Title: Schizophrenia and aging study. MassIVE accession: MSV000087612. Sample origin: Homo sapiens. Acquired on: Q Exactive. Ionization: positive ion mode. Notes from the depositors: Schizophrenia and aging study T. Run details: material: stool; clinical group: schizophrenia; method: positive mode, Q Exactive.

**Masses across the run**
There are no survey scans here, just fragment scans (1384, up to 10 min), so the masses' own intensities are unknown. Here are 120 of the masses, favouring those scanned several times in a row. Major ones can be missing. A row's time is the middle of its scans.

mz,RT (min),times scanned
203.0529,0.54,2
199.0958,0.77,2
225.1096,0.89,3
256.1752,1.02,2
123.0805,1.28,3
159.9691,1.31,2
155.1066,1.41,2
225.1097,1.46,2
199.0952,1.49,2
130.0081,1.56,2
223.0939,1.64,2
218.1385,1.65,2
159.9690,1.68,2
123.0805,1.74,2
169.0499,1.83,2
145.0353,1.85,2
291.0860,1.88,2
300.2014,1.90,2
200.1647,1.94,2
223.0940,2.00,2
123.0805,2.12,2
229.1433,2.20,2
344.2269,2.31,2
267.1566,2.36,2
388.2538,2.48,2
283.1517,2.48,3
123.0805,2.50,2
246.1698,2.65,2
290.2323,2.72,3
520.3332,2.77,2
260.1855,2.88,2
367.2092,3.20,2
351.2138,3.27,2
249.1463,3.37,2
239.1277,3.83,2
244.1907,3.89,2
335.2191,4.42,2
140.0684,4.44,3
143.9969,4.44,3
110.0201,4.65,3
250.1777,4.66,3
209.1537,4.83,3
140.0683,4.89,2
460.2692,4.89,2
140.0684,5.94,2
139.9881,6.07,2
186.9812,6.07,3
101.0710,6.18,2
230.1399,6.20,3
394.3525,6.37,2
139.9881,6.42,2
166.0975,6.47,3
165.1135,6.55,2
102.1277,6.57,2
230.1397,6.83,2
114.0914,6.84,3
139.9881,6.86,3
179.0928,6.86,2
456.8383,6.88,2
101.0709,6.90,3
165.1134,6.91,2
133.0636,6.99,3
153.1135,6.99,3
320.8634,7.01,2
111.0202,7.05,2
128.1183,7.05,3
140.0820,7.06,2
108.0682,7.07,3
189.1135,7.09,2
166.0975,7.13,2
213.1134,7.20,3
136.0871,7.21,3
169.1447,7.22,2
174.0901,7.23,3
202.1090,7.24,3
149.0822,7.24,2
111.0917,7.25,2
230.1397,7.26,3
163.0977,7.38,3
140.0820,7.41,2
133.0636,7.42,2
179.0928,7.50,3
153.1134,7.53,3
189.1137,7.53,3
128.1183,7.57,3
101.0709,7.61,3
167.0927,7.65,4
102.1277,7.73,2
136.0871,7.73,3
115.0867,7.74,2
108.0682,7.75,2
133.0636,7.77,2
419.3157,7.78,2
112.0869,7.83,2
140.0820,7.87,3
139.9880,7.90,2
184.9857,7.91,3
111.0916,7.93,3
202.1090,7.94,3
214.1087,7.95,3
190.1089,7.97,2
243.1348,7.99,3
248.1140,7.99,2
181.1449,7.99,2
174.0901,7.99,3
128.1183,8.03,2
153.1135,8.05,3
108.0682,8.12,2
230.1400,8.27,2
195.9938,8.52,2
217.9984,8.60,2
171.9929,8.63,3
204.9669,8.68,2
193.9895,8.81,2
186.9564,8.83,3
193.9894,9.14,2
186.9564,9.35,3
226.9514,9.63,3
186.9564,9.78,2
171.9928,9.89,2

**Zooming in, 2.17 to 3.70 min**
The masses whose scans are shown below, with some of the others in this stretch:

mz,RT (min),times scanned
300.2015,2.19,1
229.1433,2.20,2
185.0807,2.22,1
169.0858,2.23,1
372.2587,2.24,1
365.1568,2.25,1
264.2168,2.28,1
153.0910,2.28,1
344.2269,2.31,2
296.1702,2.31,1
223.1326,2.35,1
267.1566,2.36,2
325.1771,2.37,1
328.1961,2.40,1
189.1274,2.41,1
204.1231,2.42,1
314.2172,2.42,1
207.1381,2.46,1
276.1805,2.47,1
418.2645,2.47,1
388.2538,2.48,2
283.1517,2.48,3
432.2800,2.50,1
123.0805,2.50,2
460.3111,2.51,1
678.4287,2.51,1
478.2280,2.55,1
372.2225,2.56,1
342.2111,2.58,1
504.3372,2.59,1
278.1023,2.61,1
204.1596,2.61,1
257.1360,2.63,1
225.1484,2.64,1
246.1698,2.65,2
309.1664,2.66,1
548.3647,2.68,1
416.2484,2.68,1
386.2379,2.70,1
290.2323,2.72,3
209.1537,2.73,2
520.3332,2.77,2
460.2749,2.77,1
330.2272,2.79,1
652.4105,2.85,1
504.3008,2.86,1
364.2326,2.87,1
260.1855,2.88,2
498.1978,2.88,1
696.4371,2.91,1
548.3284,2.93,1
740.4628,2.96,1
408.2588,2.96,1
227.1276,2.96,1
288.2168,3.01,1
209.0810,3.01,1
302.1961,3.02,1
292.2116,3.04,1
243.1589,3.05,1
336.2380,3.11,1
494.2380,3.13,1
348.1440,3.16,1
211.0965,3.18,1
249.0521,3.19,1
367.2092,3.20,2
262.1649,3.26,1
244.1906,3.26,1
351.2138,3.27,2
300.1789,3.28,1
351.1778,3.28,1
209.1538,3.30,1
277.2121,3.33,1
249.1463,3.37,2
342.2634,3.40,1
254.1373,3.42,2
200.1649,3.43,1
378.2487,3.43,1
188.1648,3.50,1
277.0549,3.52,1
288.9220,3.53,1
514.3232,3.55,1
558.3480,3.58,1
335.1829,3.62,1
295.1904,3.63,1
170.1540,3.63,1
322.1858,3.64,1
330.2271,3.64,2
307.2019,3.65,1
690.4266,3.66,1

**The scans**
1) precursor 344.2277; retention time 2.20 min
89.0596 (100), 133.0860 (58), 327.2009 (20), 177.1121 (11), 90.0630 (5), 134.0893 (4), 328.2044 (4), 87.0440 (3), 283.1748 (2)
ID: heptaethylene glycol, OCCOCCOCCOCCOCCOCCOCCO; C14H30O8, [M+NH4]+. No standard was run.
Possible structures for C14H30O8 [M+NH4]+ (probability):
- heptaethylene glycol, OCCOCCOCCOCCOCCOCCOCCO, p=0.96
- other, p=0.04
Peak assignments:
- 89.0596 C4H9O2+
- 133.0860 C6H13O3+
- 177.1121 C8H17O4+
- 327.2009 C14H31O8+ (loss of NH3)

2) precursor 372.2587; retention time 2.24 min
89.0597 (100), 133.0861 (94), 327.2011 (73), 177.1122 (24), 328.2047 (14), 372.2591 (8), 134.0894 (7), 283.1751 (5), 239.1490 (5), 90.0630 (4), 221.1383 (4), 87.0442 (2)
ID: Likely formula C16H34O8 ([M+NH4]+, ion C16H38NO8+).
Possible structures for C16H34O8 [M+NH4]+ (probability):
- CCOCCOCCOCCOCCOCCOCCOCCO, p=0.20
- other, p=0.80
Peak assignments:
- 89.0597 C4H9O2+
- 133.0861 C6H13O3+
- 177.1122 C8H17O4+
- 239.1490 C10H23O6+ (loss of C6H15NO2)
- 283.1751 C12H27O7+ (loss of C4H11NO)
- 327.2011 C14H31O8+ (loss of C2H7N)
- 372.2591 C16H38NO8+ (precursor)

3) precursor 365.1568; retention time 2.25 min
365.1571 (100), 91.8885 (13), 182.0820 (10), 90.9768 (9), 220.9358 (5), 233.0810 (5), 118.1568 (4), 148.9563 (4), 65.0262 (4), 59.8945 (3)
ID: Elutes with scan 1, and together they fit one molecule, C14H30O8, as [M+NH4]+ there and [M+K]+ here. So this ion is probably C14H30KO8+.

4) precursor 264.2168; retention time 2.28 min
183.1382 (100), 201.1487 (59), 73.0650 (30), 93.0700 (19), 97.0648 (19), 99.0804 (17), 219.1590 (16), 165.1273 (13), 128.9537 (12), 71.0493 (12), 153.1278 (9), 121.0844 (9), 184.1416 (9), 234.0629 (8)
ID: The ion is C13H30NO4+.
Peak assignments:
- 71.0493 C4H7O+
- 73.0650 C4H9O+ (loss of C9H21NO3)
- 93.0700 C7H9+
- 97.0648 C6H9O+
- 99.0804 C6H11O+
- 153.1278 C10H17O+
- 165.1273 C11H17O+
- 183.1382 C11H19O2+
- 201.1487 C11H21O3+
- 219.1590 C11H23O4+ (loss of C2H7N)

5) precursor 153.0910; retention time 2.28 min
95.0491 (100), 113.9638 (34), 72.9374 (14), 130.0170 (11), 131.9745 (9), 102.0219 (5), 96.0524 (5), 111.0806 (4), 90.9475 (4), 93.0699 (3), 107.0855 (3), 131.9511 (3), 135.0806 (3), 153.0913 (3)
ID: Likely formula C9H12O2 ([M+H]+, ion C9H13O2+).
Peak assignments:
- 95.0491 C6H7O+ (loss of C3H6O)
- 111.0806 C7H11O+ (loss of C2H2O)
- 153.0913 C9H13O2+ (precursor)

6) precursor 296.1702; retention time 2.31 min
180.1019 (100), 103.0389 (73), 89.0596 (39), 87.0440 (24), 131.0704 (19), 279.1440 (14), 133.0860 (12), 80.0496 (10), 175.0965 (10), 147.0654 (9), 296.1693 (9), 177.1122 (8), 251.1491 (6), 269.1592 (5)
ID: The ion is C12H26NO7+.
Peak assignments:
- 87.0440 C4H7O2+
- 89.0596 C4H9O2+
- 103.0389 C4H7O3+ (loss of C8H19NO4)
- 131.0704 C6H11O3+ (loss of C6H15NO4)
- 133.0860 C6H13O3+ (loss of C6H13NO4)
- 147.0654 C6H11O4+ (loss of C6H15NO3)
- 175.0965 C8H15O4+ (loss of C4H11NO3)
- 177.1122 C8H17O4+ (loss of C4H9NO3)
- 180.1019 C10H14NO2+
- 251.1491 C11H23O6+ (loss of CH3NO)
- 269.1592 C11H25O7+ (loss of HCN)
- 279.1440 C12H23O7+ (loss of NH3)
- 296.1693 C12H26NO7+ (precursor)

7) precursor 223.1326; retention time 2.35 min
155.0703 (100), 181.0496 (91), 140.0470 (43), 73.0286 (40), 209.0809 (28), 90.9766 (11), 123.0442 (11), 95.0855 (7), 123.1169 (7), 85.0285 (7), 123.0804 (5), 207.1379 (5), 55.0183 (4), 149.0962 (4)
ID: The ion is C13H19O3+.
Peak assignments:
- 55.0183 C3H3O+ (loss of C10H16O2)
- 73.0286 C3H5O2+ (loss of C10H14O)
- 85.0285 C4H5O2+ (loss of C9H14O)
- 95.0855 C7H11+ (loss of C6H8O3)
- 123.0442 C7H7O2+ (loss of C6H12O)
- 123.0804 C8H11O+ (loss of C5H8O2)
- 123.1169 C9H15+ (loss of C4H4O3)
- 140.0470 C7H8O3+•
- 149.0962 C10H13O+ (loss of C3H6O2)
- 155.0703 C8H11O3+ (loss of C5H8)

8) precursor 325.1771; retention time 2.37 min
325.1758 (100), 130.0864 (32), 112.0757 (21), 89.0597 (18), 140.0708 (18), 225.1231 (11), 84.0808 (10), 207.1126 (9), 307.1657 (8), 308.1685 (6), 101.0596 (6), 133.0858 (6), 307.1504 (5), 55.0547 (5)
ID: Best ion formula, uncertain: C16H25N2O5+.
Peak assignments:
- 55.0547 C4H7+
- 84.0808 C5H10N+
- 89.0597 C4H9O2+
- 101.0596 C5H9O2+
- 112.0757 C6H10NO+
- 130.0864 C6H12NO2+ (loss of C10H13NO3)
- 133.0858 C6H13O3+ (loss of C10H12N2O2)
- 140.0708 C7H10NO2+ (loss of C9H15NO3)
- 207.1126 C11H15N2O2+ (loss of C5H10O3)
- 225.1231 C11H17N2O3+ (loss of C5H8O2)
- 307.1657 C16H23N2O4+ (loss of H2O)
- 325.1758 C16H25N2O5+ (precursor)

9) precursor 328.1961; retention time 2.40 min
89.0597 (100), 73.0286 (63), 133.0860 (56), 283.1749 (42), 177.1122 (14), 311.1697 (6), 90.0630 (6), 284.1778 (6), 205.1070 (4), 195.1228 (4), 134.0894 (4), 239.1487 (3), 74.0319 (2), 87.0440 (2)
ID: [M+NH4]+ of C13H26O8, probably O=COCCOCCOCCOCCOCCOCCO. Likely class: Carboxylic acids and derivatives.
Possible structures for C13H26O8 [M+NH4]+ (probability):
- O=COCCOCCOCCOCCOCCOCCO, p=0.75
- other, p=0.25
Peak assignments:
- 73.0286 C3H5O2+
- 89.0597 C4H9O2+
- 133.0860 C6H13O3+ (loss of C7H17NO5)
- 177.1122 C8H17O4+ (loss of C5H13NO4)
- 283.1749 C12H27O7+ (loss of CH3NO)
- 311.1697 C13H27O8+ (loss of NH3)

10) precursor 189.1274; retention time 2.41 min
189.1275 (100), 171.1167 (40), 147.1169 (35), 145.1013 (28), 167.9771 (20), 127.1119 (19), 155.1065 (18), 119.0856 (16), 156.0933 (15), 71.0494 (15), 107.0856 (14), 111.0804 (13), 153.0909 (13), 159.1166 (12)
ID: The ion is C13H17O+.
Peak assignments:
- 71.0494 C4H7O+ (loss of C9H10)
- 107.0856 C8H11+ (loss of C5H6O)
- 111.0804 C7H11O+ (loss of C6H6)
- 119.0856 C9H11+ (loss of C4H6O)
- 145.1013 C11H13+ (loss of C2H4O)
- 147.1169 C11H15+ (loss of C2H2O)
- 156.0933 C12H12+•
- 159.1166 C12H15+ (loss of CH2O)
- 171.1167 C13H15+ (loss of H2O)
- 189.1275 C13H17O+ (precursor)

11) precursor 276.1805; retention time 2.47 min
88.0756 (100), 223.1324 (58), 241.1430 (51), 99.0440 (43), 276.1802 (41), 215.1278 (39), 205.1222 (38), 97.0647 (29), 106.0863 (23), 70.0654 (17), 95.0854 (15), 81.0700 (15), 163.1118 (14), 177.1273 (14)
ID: The ion is C13H26NO5+.
Peak assignments:
- 81.0700 C6H9+ (loss of C7H17NO5)
- 95.0854 C7H11+ (loss of C6H15NO5)
- 97.0647 C6H9O+ (loss of C7H17NO4)
- 99.0440 C5H7O2+ (loss of C8H19NO3)
- 163.1118 C11H15O+
- 177.1273 C12H17O+
- 205.1222 C13H17O2+
- 215.1278 C11H19O4+ (loss of C2H7NO)
- 223.1324 C13H19O3+ (loss of 2 H2O + NH3)
- 241.1430 C13H21O4+ (loss of H2O + NH3)
- 276.1802 C13H26NO5+ (precursor)

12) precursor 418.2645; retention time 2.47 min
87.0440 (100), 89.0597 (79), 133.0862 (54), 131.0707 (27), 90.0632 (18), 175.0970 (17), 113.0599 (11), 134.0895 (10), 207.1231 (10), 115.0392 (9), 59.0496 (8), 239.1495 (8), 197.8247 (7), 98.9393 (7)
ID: Best ion formula, uncertain: C17H40NO10+.
Peak assignments:
- 59.0496 C3H7O+
- 87.0440 C4H7O2+
- 89.0597 C4H9O2+
- 113.0599 C6H9O2+
- 115.0392 C5H7O3+
- 131.0707 C6H11O3+
- 133.0862 C6H13O3+
- 175.0970 C8H15O4+
- 207.1231 C9H19O5+
- 239.1495 C10H23O6+ (loss of C7H17NO4)

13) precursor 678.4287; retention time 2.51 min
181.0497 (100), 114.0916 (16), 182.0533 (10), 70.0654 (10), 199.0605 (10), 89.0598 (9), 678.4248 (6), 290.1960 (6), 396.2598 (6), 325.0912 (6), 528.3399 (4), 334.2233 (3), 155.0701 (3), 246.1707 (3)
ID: Fragments with one fitting formula: 114.0916 C6H12NO+, 89.0598 C4H9O2+, 70.0654 C4H8N+. Ranked ion formulas (unconfirmed): C34H61N3NaO9+ 0.10. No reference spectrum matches.

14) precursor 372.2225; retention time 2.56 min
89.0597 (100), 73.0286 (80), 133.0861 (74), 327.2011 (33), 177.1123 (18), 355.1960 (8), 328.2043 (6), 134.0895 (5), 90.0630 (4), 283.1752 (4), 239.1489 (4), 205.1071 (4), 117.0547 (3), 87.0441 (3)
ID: Likely formula C15H30O9 ([M+NH4]+, ion C15H34NO9+).
Possible structures for C15H30O9 [M+NH4]+ (probability):
- O=COCCOCCOCCOCCOCCOCCOCCO (in silico), p=0.22
- O=C(O)CCOCCOCCOCCOCCOCCOCCO, p=0.05
- other, p=0.73
Peak assignments:
- 73.0286 C3H5O2+
- 89.0597 C4H9O2+
- 133.0861 C6H13O3+
- 177.1123 C8H17O4+ (loss of C7H17NO5)
- 327.2011 C14H31O8+ (loss of CH3NO)
- 355.1960 C15H31O9+ (loss of NH3)

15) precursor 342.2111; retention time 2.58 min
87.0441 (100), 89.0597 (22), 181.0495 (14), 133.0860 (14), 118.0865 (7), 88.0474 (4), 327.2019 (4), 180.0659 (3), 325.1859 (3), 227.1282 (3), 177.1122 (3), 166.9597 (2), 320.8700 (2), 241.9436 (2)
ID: Likely formula C14H28O8 ([M+NH4]+, ion C14H32NO8+).
Possible structures for C14H28O8 [M+NH4]+ (probability):
- formylmethyl hexaethylene glycol, O=CCOCCOCCOCCOCCOCCOCCO, p=0.07
- 1,4,7,10,13,16-hexaoxacycloicosane-18,19-diol, OC1COCCOCCOCCOCCOCCOCC1O, p=0.04
- CC(=O)OCCOCCOCCOCCOCCOCCO (in silico), p=0.03
- other, p=0.86
Peak assignments:
- 87.0441 C4H7O2+
- 89.0597 C4H9O2+
- 133.0860 C6H13O3+
- 181.0495 C9H9O4+

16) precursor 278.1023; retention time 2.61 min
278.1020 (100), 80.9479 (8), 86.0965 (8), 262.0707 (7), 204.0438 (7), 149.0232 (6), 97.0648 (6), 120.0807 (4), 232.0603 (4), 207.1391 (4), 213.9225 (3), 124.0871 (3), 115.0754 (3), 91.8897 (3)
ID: Losses from the precursor: C2H6O to 232.0603. Fragments with one fitting formula: 124.0871 C6H10N3+, 120.0807 C8H10N+, 115.0754 C6H11O2+, 97.0648 C6H9O+. Formula: undetermined. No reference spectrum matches.

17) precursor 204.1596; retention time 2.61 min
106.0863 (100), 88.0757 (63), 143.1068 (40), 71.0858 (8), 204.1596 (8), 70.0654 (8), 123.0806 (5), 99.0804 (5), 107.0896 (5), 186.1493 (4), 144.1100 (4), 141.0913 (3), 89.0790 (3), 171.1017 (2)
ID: [M+H]+ of C10H21NO3, probably N,N-bis(2-hydroxyethyl)hexanamide, CCCCCC(=O)N(CCO)CCO.
Possible structures for C10H21NO3 [M+H]+ (probability):
- N,N-bis(2-hydroxyethyl)hexanamide, CCCCCC(=O)N(CCO)CCO, p=0.73
- other, p=0.27
Peak assignments:
- 70.0654 C4H8N+ (loss of C6H14O3)
- 71.0858 C5H11+ (loss of C5H11NO3)
- 88.0757 C4H10NO+ (loss of C6H12O2)
- 99.0804 C6H11O+ (loss of C4H11NO2)
- 106.0863 C4H12NO2+ (loss of C6H10O)
- 123.0806 C8H11O+
- 143.1068 C8H15O2+ (loss of C2H7NO)
- 186.1493 C10H20NO2+ (loss of H2O)
- 204.1596 C10H22NO3+ (precursor)

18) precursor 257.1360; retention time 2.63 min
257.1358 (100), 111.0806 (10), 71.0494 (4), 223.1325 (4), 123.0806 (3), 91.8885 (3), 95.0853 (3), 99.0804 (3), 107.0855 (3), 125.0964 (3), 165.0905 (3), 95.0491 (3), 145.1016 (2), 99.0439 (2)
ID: Likely formula C11H22O5 ([M+Na]+, ion C11H22NaO5+). This ion alone may not settle the call.
Peak assignments:
- 71.0494 C4H7O+ (loss of C7H15NaO4)
- 95.0491 C6H7O+
- 95.0853 C7H11+
- 99.0439 C5H7O2+
- 99.0804 C6H11O+ (loss of C5H11NaO4)
- 107.0855 C8H11+
- 111.0806 C7H11O+
- 123.0806 C8H11O+
- 125.0964 C8H13O+
- 165.0905 C10H13O2+
- 257.1358 C11H22NaO5+ (precursor)

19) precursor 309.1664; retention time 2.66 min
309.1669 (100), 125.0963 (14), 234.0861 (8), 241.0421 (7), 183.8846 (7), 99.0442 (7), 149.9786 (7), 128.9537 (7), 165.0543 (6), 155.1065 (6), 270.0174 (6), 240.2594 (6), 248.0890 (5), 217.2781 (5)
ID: Best ion formula, uncertain: C15H26NaO5+. This ion alone may not settle the call.

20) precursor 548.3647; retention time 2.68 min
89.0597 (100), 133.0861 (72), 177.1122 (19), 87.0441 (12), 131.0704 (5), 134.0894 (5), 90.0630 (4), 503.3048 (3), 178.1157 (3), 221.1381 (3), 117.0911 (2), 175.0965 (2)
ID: Likely formula C24H50O12 ([M+NH4]+, ion C24H54NO12+).
Possible structures for C24H50O12 [M+NH4]+ (probability):
- CCOCCOCCOCCOCCOCCOCCOCCOCCOCCOCCOCCO (in silico), p=0.13
- other, p=0.87
Peak assignments:
- 87.0441 C4H7O2+
- 89.0597 C4H9O2+
- 131.0704 C6H11O3+
- 133.0861 C6H13O3+
- 177.1122 C8H17O4+

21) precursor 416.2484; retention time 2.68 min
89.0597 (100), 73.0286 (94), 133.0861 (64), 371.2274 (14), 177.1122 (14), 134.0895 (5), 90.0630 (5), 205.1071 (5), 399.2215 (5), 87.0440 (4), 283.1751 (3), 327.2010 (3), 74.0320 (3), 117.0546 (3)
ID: Likely formula C17H34O10 ([M+NH4]+, ion C17H38NO10+).
Possible structures for C17H34O10 [M+NH4]+ (probability):
- O=COCCOCCOCCOCCOCCOCCOCCOCCO (in silico), p=0.21
- other, p=0.79
Peak assignments:
- 73.0286 C3H5O2+
- 87.0440 C4H7O2+
- 89.0597 C4H9O2+
- 133.0861 C6H13O3+
- 177.1122 C8H17O4+
- 205.1071 C9H17O5+
- 371.2274 C16H35O9+ (loss of CH3NO)
- 399.2215 C17H35O10+ (loss of NH3)

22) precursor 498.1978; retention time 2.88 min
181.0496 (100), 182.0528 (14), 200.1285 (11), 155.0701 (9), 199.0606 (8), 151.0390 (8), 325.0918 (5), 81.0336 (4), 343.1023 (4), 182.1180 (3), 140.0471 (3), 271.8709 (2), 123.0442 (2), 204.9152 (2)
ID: Likely formula C23H28O11 ([M+NH4]+, ion C23H32NO11+).
Possible structures for C23H28O11 [M+NH4]+ (probability):
- COc1cc(C(=O)OCC2OC(Oc3cc(C)c(O)cc3C)C(O)C(O)C2O)cc(OC)c1O, p=0.07
- COc1cc(C(=O)OCC2OC(OCCc3ccc(O)cc3)C(O)C(O)C2O)cc(OC)c1O, p=0.03
- other, p=0.90
Peak assignments:
- 81.0336 C5H5O+
- 151.0390 C8H7O3+
- 155.0701 C8H11O3+
- 181.0496 C9H9O4+
- 199.0606 C9H11O5+
- 200.1285 C10H18NO3+
- 325.0918 C15H17O8+ (loss of C8H15NO3)
- 343.1023 C15H19O9+ (loss of C8H13NO2)

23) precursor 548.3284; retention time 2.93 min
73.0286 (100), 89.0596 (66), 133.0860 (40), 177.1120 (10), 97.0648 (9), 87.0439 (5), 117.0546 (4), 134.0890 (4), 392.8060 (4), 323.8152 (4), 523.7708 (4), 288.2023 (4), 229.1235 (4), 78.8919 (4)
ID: Likely formula C23H46O13 ([M+NH4]+, ion C23H50NO13+).
Possible structures for C23H46O13 [M+NH4]+ (probability):
- O=COCCOCCOCCOCCOCCOCCOCCOCCOCCOCCOCCO (in silico), p=0.20
- other, p=0.80
Peak assignments:
- 73.0286 C3H5O2+
- 87.0439 C4H7O2+
- 89.0596 C4H9O2+
- 97.0648 C6H9O+
- 117.0546 C5H9O3+
- 133.0860 C6H13O3+
- 177.1120 C8H17O4+

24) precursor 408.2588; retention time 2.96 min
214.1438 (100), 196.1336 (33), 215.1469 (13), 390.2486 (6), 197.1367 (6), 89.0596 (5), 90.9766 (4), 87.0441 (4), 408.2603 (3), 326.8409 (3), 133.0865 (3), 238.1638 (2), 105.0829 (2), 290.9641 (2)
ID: Ranked ion formulas (unconfirmed): C19H38NO8+ 0.90. If C19H38NO8+: assigned ions: 390.2486 C19H36NO7+, 214.1438 C11H20NO3+, 196.1336 C11H18NO2+, 89.0596 C4H9O2+. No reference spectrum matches.

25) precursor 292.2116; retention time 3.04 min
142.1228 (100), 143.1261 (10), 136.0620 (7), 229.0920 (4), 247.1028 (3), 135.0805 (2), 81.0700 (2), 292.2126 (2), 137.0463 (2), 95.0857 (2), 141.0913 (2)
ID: Best ion formula, uncertain: C14H30NO5+.
Peak assignments:
- 142.1228 C8H16NO+ (loss of C6H14O4)
- 292.2126 C14H30NO5+ (precursor)

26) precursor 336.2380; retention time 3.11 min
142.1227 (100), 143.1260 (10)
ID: Best ion formula, uncertain: C16H34NO6+.
Peak assignments:
- 142.1227 C8H16NO+ (loss of C8H18O5)

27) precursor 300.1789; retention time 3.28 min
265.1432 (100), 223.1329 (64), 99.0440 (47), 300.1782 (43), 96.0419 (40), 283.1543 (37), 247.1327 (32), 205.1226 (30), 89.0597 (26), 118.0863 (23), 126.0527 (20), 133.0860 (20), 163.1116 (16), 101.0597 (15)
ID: Best ion formula, uncertain: C15H26NO5+.
Peak assignments:
- 89.0597 C4H9O2+
- 99.0440 C5H7O2+
- 101.0597 C5H9O2+ (loss of C10H17NO3)
- 133.0860 C6H13O3+ (loss of C9H13NO2)
- 163.1116 C11H15O+ (loss of C4H11NO4)
- 205.1226 C13H17O2+
- 223.1329 C13H19O3+ (loss of C2H7NO2)
- 247.1327 C15H19O3+ (loss of 2 H2O + NH3)
- 265.1432 C15H21O4+ (loss of H2O + NH3)
- 283.1543 C15H23O5+ (loss of NH3)
- 300.1782 C15H26NO5+ (precursor)

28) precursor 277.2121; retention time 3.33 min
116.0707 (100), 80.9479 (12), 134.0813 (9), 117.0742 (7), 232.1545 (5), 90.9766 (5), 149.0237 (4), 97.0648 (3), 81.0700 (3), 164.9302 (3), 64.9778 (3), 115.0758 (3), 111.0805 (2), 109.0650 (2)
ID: Likely formula C13H25NO4 ([M+NH4]+, ion C13H29N2O4+).
Peak assignments:
- 116.0707 C5H10NO2+ (loss of C8H19NO2)
- 134.0813 C5H12NO3+ (loss of C8H17NO)
- 232.1545 C11H22NO4+ (loss of C2H7N)

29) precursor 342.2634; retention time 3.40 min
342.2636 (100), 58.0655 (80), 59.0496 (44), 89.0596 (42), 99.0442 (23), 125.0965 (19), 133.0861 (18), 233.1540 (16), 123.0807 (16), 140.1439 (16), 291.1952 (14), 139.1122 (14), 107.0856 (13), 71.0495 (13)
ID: Best ion formula, uncertain: C19H36NO4+.
Peak assignments:
- 58.0655 C3H8N+
- 59.0496 C3H7O+
- 71.0495 C4H7O+
- 99.0442 C5H7O2+
- 107.0856 C8H11+
- 123.0807 C8H11O+
- 125.0965 C8H13O+
- 139.1122 C9H15O+
- 140.1439 C9H18N+
- 342.2636 C19H36NO4+ (precursor)

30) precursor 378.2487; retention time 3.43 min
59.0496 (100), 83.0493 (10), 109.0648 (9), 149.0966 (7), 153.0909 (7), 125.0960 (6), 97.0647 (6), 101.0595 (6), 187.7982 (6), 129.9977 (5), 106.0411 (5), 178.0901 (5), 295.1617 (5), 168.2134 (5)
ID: Likely formula C18H32O7 ([M+NH4]+, ion C18H36NO7+).
Peak assignments:
- 59.0496 C3H7O+
- 83.0493 C5H7O+
- 97.0647 C6H9O+
- 101.0595 C5H9O2+
- 109.0648 C7H9O+
- 125.0960 C8H13O+
- 149.0966 C10H13O+
- 153.0909 C9H13O2+

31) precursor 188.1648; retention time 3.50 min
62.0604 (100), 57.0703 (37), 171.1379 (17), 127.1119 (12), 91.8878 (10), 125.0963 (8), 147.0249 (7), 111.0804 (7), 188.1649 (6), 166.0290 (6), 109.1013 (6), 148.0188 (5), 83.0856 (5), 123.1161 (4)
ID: Tentatively NAE 8:0, CCCCCCCC(=O)NCCO (C10H21NO2, [M+H]+).
Possible structures for C10H21NO2 [M+H]+ (probability):
- NAE 8:0, CCCCCCCC(=O)NCCO, p=0.64
- other, p=0.36
Peak assignments:
- 57.0703 C4H9+ (loss of C6H13NO2)
- 62.0604 C2H8NO+ (loss of C8H14O)
- 83.0856 C6H11+ (loss of C4H11NO2)
- 109.1013 C8H13+
- 111.0804 C7H11O+
- 123.1161 C9H15+
- 125.0963 C8H13O+
- 127.1119 C8H15O+ (loss of C2H7NO)
- 171.1379 C10H19O2+ (loss of NH3)
- 188.1649 C10H22NO2+ (precursor)

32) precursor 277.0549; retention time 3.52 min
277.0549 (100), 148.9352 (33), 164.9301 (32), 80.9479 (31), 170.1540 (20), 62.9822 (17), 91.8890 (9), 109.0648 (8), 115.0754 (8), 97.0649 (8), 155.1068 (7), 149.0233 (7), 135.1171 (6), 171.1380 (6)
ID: Fragments with one fitting formula: 115.0754 C6H11O2+, 97.0649 C6H9O+. Formula: undetermined. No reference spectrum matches.

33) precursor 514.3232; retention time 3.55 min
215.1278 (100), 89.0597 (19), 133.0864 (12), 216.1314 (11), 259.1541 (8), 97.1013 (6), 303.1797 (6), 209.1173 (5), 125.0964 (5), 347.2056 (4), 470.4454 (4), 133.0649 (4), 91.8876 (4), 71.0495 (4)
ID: Likely formula C23H44O11 ([M+NH4]+, ion C23H48NO11+).
Peak assignments:
- 71.0495 C4H7O+
- 89.0597 C4H9O2+
- 97.1013 C7H13+
- 125.0964 C8H13O+
- 133.0649 C9H9O+
- 133.0864 C6H13O3+
- 209.1173 C12H17O3+
- 215.1278 C11H19O4+
- 259.1541 C13H23O5+

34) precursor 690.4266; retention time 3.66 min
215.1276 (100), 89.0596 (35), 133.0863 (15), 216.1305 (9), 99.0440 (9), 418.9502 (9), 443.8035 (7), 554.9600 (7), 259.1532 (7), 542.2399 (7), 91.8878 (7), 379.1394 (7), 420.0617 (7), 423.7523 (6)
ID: Best ion formula, uncertain: C31H64NO15+.
Possible structures for C31H60O15 [M+NH4]+ (probability):
- C#CCOCCOCCOCCOCCOCCOCCOCCOCCOCCOCCOCCOCCOCCOCCO, p=0.35
- CC=C(C)C(=O)OCCOCCOCCOCCOCCOCCOCCOCCOCCOCCOCCOCCOCCO, p=0.06
- other, p=0.59
Peak assignments:
- 89.0596 C4H9O2+
- 99.0440 C5H7O2+
- 133.0863 C6H13O3+
- 215.1276 C11H19O4+
- 259.1532 C13H23O5+
- 379.1394 C19H23O8+

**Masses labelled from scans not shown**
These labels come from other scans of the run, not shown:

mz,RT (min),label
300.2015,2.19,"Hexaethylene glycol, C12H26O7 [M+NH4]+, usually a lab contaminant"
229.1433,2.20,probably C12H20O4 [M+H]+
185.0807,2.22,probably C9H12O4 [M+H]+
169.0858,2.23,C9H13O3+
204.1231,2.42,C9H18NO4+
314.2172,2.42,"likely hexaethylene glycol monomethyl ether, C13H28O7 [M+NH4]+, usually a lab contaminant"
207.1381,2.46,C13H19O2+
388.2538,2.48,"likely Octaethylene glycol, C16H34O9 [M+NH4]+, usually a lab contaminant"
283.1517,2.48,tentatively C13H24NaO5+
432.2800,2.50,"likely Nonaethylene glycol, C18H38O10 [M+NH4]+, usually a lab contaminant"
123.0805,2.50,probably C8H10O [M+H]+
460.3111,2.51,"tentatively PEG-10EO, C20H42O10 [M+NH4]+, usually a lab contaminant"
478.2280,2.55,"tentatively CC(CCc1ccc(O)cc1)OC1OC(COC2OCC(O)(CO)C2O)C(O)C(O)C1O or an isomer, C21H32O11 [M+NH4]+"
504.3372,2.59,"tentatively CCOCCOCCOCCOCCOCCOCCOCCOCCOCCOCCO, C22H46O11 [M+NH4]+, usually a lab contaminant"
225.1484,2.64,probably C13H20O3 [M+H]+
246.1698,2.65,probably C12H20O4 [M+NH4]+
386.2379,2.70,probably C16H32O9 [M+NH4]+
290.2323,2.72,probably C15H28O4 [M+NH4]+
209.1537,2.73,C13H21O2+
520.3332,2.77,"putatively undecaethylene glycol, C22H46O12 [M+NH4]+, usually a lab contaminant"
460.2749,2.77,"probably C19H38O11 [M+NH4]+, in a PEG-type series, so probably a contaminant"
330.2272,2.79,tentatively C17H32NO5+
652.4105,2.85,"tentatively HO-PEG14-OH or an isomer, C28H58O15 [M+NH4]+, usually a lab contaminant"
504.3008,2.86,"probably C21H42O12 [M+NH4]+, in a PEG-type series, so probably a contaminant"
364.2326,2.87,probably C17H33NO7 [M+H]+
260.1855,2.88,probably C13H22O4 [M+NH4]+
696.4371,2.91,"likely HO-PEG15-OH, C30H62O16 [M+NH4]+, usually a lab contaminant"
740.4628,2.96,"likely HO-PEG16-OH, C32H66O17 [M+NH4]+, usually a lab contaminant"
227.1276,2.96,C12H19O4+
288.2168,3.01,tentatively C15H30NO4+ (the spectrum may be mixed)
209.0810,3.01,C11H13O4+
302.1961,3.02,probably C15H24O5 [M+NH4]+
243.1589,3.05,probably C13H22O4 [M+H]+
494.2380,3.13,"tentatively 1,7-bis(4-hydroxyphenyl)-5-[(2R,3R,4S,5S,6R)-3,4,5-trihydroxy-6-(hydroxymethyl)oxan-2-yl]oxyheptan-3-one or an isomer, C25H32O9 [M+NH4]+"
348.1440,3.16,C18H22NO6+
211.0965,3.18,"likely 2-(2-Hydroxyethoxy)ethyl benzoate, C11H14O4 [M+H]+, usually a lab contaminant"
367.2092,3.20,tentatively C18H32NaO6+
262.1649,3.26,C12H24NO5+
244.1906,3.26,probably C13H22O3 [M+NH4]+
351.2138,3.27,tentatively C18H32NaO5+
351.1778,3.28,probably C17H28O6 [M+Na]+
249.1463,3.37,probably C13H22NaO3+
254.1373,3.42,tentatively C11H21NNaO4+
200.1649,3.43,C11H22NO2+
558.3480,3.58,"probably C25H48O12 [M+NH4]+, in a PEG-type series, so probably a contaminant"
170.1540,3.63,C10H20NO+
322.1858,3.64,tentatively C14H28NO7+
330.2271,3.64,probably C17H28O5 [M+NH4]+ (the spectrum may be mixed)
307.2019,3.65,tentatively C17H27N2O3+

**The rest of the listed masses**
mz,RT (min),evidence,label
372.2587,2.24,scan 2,"probably C16H34O8 [M+NH4]+, in a PEG-type series, so probably a contaminant"
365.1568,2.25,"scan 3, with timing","probably [M+K]+ of the molecule that gives 344.2269 (heptaethylene glycol), usually a lab contaminant"
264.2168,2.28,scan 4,C13H30NO4+
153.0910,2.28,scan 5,probably C9H12O2 [M+H]+
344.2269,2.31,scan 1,"heptaethylene glycol, C14H30O8 [M+NH4]+, usually a lab contaminant"
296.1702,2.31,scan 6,C12H26NO7+
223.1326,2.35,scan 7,C13H19O3+
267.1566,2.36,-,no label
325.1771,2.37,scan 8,tentatively C16H25N2O5+
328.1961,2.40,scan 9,"likely O=COCCOCCOCCOCCOCCOCCO, C13H26O8 [M+NH4]+, usually a lab contaminant"
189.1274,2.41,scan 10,C13H17O+
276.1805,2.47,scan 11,C13H26NO5+
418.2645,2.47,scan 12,tentatively C17H40NO10+
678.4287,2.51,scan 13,no label
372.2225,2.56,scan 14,"probably C15H30O9 [M+NH4]+, in a PEG-type series, so probably a contaminant"
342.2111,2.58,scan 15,probably C14H28O8 [M+NH4]+
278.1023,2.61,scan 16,no label
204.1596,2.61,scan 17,"likely N,N-bis(2-hydroxyethyl)hexanamide, C10H21NO3 [M+H]+, usually a lab contaminant"
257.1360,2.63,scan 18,probably C11H22O5 [M+Na]+
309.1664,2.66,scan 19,tentatively C15H26NaO5+
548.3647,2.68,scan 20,"probably C24H50O12 [M+NH4]+, in a PEG-type series, so probably a contaminant"
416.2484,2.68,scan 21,"probably C17H34O10 [M+NH4]+, in a PEG-type series, so probably a contaminant"
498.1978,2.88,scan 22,probably C23H28O11 [M+NH4]+
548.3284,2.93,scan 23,"probably C23H46O13 [M+NH4]+, in a PEG-type series, so probably a contaminant"
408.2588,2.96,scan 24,no label
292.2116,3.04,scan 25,tentatively C14H30NO5+
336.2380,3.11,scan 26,tentatively C16H34NO6+
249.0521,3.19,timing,"probably [M+K]+ of the molecule that gives 211.0965 (likely 2-(2-Hydroxyethoxy)ethyl benzoate), usually a lab contaminant"
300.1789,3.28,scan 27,tentatively C15H26NO5+
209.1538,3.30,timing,probably [M+H-H2O]+ of the molecule that gives 244.1906 (C13H22O3)
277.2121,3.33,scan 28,probably C13H25NO4 [M+NH4]+
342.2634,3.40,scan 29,tentatively C19H36NO4+
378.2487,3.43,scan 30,probably C18H32O7 [M+NH4]+
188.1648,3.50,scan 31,"tentatively NAE 8:0, C10H21NO2 [M+H]+"
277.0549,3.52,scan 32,no label
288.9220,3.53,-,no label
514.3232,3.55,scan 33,"probably C23H44O11 [M+NH4]+, in a PEG-type series, so probably a contaminant"
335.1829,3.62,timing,probably [M+Na]+ of the molecule that gives 330.2271 (C17H28O5)
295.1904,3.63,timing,probably [M+H-H2O]+ of the molecule that gives 330.2271 (C17H28O5)
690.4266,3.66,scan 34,"tentatively C31H64NO15+, in a PEG-type series, so probably a contaminant"

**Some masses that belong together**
- At 2.31 min, 2 masses probably come from one molecule, heptaethylene glycol (C14H30O8), usually a lab contaminant: 344.2269 [M+NH4]+ and 365.1568 [M+K]+.
- At 3.18 min, 2 masses probably come from one molecule, likely 2-(2-Hydroxyethoxy)ethyl benzoate (C11H14O4), usually a lab contaminant: 211.0965 [M+H]+ and 249.0521 [M+K]+.
- At 3.26 min, 2 masses probably come from one molecule, C13H22O3: 244.1906 [M+NH4]+ and 209.1538 [M+H-H2O]+.
- At 3.64 min, 3 masses probably come from one molecule, C17H28O5: 330.2271 [M+NH4]+, 335.1829 [M+Na]+ and 295.1904 [M+H-H2O]+.